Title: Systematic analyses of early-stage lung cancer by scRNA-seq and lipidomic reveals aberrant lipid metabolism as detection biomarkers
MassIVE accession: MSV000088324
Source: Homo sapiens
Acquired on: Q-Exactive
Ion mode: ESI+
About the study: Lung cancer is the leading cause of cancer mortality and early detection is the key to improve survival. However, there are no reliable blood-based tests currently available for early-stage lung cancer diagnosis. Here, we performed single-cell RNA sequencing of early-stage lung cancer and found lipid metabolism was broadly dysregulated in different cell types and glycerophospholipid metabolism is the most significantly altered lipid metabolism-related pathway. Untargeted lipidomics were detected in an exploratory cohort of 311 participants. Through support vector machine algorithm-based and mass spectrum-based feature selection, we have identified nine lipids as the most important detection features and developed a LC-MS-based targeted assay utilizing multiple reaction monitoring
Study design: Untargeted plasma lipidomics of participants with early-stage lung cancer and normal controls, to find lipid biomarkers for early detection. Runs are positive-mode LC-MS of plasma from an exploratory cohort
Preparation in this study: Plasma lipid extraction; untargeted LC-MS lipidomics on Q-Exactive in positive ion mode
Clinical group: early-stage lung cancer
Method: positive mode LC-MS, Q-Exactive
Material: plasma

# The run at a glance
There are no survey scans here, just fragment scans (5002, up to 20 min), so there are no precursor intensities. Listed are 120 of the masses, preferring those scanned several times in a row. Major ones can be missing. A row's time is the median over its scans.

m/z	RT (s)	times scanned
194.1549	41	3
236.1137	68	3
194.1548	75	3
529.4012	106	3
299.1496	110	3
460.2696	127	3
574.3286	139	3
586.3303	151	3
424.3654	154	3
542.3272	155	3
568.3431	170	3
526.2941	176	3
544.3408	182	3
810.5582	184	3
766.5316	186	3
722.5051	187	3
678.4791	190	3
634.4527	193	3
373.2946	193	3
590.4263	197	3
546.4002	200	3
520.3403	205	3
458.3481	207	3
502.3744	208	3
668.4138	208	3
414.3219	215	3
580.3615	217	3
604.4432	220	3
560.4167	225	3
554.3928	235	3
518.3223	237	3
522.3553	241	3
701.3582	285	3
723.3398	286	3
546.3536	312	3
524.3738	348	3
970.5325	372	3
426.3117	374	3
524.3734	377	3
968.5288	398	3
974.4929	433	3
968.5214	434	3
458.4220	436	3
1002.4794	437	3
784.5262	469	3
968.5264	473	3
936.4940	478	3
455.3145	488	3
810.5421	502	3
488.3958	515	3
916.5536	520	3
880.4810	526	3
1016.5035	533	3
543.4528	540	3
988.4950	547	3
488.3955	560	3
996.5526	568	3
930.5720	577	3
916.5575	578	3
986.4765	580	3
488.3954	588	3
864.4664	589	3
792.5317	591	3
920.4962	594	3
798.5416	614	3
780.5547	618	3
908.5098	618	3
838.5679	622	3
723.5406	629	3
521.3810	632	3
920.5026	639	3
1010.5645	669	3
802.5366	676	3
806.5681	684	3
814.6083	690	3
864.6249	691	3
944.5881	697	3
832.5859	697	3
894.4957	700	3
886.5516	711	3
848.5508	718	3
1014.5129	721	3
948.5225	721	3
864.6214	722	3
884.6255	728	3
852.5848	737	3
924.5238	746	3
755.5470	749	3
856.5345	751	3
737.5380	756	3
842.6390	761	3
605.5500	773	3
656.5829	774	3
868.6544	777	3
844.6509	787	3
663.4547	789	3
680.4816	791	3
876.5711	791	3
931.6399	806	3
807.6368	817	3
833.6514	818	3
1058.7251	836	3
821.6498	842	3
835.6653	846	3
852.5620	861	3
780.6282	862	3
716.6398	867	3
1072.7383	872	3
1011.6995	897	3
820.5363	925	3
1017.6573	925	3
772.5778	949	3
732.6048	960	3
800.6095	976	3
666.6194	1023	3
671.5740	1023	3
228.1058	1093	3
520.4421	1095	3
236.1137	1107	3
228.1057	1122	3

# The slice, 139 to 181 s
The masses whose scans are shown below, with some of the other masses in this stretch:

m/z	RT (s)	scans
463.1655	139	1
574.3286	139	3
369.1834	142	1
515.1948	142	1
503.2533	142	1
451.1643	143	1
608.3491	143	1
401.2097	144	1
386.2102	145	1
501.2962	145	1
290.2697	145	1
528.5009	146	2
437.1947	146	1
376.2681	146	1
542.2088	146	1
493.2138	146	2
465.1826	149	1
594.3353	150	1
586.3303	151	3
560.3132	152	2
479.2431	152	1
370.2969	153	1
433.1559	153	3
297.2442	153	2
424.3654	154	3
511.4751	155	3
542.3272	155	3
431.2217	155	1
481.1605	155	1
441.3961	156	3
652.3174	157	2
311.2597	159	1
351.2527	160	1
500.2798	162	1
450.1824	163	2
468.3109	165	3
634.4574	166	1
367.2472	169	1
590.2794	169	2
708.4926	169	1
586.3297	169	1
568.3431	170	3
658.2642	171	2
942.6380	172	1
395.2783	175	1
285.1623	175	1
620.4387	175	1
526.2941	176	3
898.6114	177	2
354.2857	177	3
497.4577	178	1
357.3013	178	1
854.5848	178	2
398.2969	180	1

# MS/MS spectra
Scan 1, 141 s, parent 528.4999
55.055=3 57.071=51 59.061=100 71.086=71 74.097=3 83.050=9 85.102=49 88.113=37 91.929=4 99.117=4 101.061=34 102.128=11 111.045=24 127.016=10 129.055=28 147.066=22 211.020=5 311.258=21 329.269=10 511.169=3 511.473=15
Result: Assigned ions: 85.102 C6H13+, 71.086 C5H11+, 57.071 C4H9+. The ion is C32H66NO4+. (p = 0.95)

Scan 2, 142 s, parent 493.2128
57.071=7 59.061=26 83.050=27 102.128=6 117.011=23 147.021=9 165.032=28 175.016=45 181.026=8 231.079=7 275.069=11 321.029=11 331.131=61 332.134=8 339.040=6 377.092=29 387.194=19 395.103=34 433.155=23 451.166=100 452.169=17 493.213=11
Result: Ion formula probably C22H39O8P2+. This ion alone may not settle the call. (p = 0.84)

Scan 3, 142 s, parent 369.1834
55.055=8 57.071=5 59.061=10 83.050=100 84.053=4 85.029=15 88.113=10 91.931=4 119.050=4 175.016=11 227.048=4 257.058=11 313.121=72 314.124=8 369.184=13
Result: Ion formula probably C21H25N2O4+. A better scan would help confirm this. (p = 0.71)

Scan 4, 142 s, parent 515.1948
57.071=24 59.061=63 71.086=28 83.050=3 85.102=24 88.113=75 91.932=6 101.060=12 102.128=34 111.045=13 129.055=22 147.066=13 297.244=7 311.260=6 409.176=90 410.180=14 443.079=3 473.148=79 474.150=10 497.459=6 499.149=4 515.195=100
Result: Ion formula probably C22H38NaO8P2+. This ion alone may not settle the call.

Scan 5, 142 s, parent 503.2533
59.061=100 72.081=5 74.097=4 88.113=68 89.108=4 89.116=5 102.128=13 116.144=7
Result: By mass alone: 116.144 C7H18N+, 102.128 C6H16N+, 88.113 C5H14N+, 59.061 C2H7N2+.

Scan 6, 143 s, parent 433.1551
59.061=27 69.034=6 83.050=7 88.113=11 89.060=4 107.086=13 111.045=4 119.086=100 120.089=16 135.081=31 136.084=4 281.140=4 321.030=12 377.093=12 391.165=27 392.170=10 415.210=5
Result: Ranked ion formulas (unconfirmed): C20H25N4O5S+ 0.14. Mass differences fit C4H8 to 377.093. By mass alone: 119.086 C9H11+, 107.086 C8H11+, 88.113 C5H14N+, 59.061 C2H7N2+.

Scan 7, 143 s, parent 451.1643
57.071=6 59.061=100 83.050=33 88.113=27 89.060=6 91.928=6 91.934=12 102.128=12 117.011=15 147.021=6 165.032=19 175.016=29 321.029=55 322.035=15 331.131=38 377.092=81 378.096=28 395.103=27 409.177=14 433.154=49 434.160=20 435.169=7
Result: Ranked ion formulas (unconfirmed): C21H28N2O7P+ 0.56; C23H28KN2O5+ 0.16. The first would be C21H27N2O7P as [M+H]+. Under C21H28N2O7P+: assigned product ions: 433.154 C21H26N2O6P+, 377.092 C17H18N2O6P+, 321.029 C13H10N2O6P+, 88.113 C5H14N+, 83.050 C5H7O+, 59.061 C2H7N2+. Mass differences fit H2O to 433.154, C4H8 to 395.103.

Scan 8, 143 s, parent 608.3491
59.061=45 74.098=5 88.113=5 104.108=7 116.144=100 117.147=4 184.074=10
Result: By mass alone: 116.144 C7H18N+, 104.108 C5H14NO+, 74.098 C4H12N+, 59.061 C2H7N2+.

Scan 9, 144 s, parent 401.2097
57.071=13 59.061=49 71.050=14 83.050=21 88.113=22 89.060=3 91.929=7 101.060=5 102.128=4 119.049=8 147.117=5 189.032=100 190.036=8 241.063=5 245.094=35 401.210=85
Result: Fragments: 245.094 C11H18O4P+, 189.032 C7H10O4P+. Ion formula probably C20H34O6P+. (p = 0.61)

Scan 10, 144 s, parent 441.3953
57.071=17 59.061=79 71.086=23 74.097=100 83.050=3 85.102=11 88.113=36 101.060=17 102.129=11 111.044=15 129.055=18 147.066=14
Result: The ion is C27H53O4+. A better scan would help confirm this. Some main peaks are unassigned, so the spectrum may be mixed.

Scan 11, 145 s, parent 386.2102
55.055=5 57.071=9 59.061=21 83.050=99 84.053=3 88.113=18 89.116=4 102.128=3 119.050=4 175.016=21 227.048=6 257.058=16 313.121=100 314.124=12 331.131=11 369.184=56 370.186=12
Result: Assigned ions: 313.121 C15H22O5P+, 83.050 C5H7O+. Ion formula probably C19H33NO5P+. (p = 0.64)

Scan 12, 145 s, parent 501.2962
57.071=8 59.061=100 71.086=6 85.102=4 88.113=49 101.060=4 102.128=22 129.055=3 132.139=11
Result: Ranked ion formulas (unconfirmed): C28H41N2O6+ 0.22. By mass alone: 132.139 C7H18NO+, 102.128 C6H16N+, 88.113 C5H14N+, 59.061 C2H7N2+, 57.071 C4H9+.

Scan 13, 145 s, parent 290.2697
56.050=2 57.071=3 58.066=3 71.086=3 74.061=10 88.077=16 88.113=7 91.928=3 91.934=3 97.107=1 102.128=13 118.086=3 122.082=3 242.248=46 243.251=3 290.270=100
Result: Fragments: 242.248 C15H32NO+, 122.082 C4H12NO3+, 102.128 C6H16N+, 88.113 C5H14N+, 88.077 C4H10NO+, 74.061 C3H8NO+. Likely formula C16H35NO3 ([M+H]+, ion C16H36NO3+). (p = 0.87). Likely class: Organonitrogen compounds.
Structure candidates for C16H35NO3 [M+H]+, most likely first:
- N,N-bis(2-hydroxyethyl)dodecan-1-amine oxide, CCCCCCCCCCCC[N+]([O-])(CCO)CCO, p=0.49
- none of these, p=0.51

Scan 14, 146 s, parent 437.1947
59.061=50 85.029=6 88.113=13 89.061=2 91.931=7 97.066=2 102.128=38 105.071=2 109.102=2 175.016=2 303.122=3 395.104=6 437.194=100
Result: By mass alone: 102.128 C6H16N+, 88.113 C5H14N+, 85.029 C4H5O2+, 59.061 C2H7N2+.

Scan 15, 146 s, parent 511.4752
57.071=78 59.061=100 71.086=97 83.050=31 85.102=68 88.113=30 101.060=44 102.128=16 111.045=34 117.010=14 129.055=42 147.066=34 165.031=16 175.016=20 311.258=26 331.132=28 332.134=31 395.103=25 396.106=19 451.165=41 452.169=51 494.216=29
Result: Peaks explained: 147.066 C6H11O4+, 129.055 C6H9O3+, 101.060 C5H9O2+, 85.102 C6H13+, 71.086 C5H11+, 57.071 C4H9+. Ion formula probably C32H63O4+.

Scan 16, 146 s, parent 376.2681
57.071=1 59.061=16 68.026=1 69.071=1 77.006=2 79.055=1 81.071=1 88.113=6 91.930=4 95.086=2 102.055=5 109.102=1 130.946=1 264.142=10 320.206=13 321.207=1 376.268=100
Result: The ion is C17H39NNaO6+. This ion alone may not settle the call.

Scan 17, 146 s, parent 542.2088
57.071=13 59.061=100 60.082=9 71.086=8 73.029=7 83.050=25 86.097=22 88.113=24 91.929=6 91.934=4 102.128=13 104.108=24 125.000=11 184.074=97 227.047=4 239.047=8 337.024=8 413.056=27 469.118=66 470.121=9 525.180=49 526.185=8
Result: Ion formula probably C25H38NO8P2+. (p = 0.58)

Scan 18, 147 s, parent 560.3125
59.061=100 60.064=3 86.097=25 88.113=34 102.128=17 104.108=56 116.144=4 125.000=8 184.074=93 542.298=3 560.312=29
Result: Ranked ion formulas (unconfirmed): C33H42N3O5+ 0.17. By mass alone: 104.108 C5H14NO+, 102.128 C6H16N+, 88.113 C5H14N+, 86.097 C5H12N+, 59.061 C2H7N2+. Commonly read as 104.108 (choline), though other structures fit.

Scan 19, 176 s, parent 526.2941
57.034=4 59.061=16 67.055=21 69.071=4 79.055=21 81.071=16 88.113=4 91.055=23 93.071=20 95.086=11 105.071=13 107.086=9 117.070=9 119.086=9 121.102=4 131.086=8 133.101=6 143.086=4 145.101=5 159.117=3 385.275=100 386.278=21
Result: Peaks explained: 91.055 C7H7+, 79.055 C6H7+. Level 3: LPE 22:6 | C27H44NO7P | [M+H]+.

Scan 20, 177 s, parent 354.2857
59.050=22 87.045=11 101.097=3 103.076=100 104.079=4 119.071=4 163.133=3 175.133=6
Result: Assigned product ions: 103.076 C5H11O2+, 87.045 C4H7O2+, 59.050 C3H7O+. Likely formula C17H36O6 ([M+NH4]+, ion C17H40NO6+). (p = 0.94).
Structure candidates for C17H36O6 [M+NH4]+, most likely first:
- CCCCOCCOCCOCOCCOCCOCCCC, p=0.42
- none of these, p=0.58

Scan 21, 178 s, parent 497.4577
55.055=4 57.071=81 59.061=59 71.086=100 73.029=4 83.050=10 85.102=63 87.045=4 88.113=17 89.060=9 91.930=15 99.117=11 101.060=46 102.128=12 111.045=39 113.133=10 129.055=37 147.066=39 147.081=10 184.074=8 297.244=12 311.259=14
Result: The ion is C31H61O4+. (p = 0.98)

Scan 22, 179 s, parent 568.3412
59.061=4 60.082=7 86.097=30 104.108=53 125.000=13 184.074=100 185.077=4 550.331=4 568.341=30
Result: Assigned product ions: 184.074 C5H15NO4P+, 125.000 C2H6O4P+, 104.108 C5H14NO+, 86.097 C5H12N+, 60.082 C3H10N+. lysophosphatidylcholine; LPC 22:6; C30H50NO7P; [M+H]+.

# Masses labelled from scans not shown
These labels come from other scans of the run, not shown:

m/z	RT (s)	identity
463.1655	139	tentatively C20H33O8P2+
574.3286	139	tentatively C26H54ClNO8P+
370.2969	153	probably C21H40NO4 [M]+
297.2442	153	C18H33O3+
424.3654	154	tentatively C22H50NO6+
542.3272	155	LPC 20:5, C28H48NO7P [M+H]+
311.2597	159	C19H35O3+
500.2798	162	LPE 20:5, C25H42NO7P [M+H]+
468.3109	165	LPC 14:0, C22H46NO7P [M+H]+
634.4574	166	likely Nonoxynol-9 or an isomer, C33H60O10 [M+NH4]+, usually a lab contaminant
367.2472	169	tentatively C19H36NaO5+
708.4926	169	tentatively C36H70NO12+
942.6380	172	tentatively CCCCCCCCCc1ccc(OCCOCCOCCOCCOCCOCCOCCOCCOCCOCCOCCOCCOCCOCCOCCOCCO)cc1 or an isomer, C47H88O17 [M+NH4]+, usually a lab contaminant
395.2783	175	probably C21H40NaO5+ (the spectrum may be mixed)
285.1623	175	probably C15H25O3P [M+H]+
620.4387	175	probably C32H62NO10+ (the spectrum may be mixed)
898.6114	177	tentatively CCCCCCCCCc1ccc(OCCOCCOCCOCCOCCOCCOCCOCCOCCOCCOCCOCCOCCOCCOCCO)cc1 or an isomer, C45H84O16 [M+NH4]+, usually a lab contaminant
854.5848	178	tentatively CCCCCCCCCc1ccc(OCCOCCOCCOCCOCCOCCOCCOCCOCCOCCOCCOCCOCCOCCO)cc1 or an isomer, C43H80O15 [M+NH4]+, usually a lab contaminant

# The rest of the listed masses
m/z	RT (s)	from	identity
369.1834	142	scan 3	tentatively C21H25N2O4+
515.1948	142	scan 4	tentatively C22H38NaO8P2+
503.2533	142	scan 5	unknown
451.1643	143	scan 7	unknown
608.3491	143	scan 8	unknown
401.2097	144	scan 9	tentatively C20H34O6P+
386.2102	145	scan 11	tentatively C19H33NO5P+
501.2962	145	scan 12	unknown
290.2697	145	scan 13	probably C16H35NO3 [M+H]+
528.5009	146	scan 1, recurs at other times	C32H66NO4+ (perhaps background, or a peak's tail)
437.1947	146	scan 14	unknown
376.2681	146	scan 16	probably C17H39NNaO6+
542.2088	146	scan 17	tentatively C25H38NO8P2+
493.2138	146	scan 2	tentatively C22H39O8P2+
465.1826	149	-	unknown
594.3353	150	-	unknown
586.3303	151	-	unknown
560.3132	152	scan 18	unknown
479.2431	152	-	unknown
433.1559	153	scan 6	unknown
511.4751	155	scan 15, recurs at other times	tentatively C32H63O4+ (perhaps background, or a peak's tail)
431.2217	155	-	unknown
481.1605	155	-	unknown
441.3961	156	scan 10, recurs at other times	probably C27H53O4+ (the spectrum may be mixed) (perhaps background, or a peak's tail)
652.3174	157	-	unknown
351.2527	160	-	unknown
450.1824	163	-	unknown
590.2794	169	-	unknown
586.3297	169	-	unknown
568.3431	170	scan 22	LPC 22:6, C30H50NO7P [M+H]+
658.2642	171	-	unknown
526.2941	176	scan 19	LPE 22:6, C27H44NO7P [M+H]+
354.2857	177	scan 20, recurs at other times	probably C17H36O6 [M+NH4]+ (perhaps background, or a peak's tail)
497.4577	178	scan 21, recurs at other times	C31H61O4+ (perhaps background, or a peak's tail)
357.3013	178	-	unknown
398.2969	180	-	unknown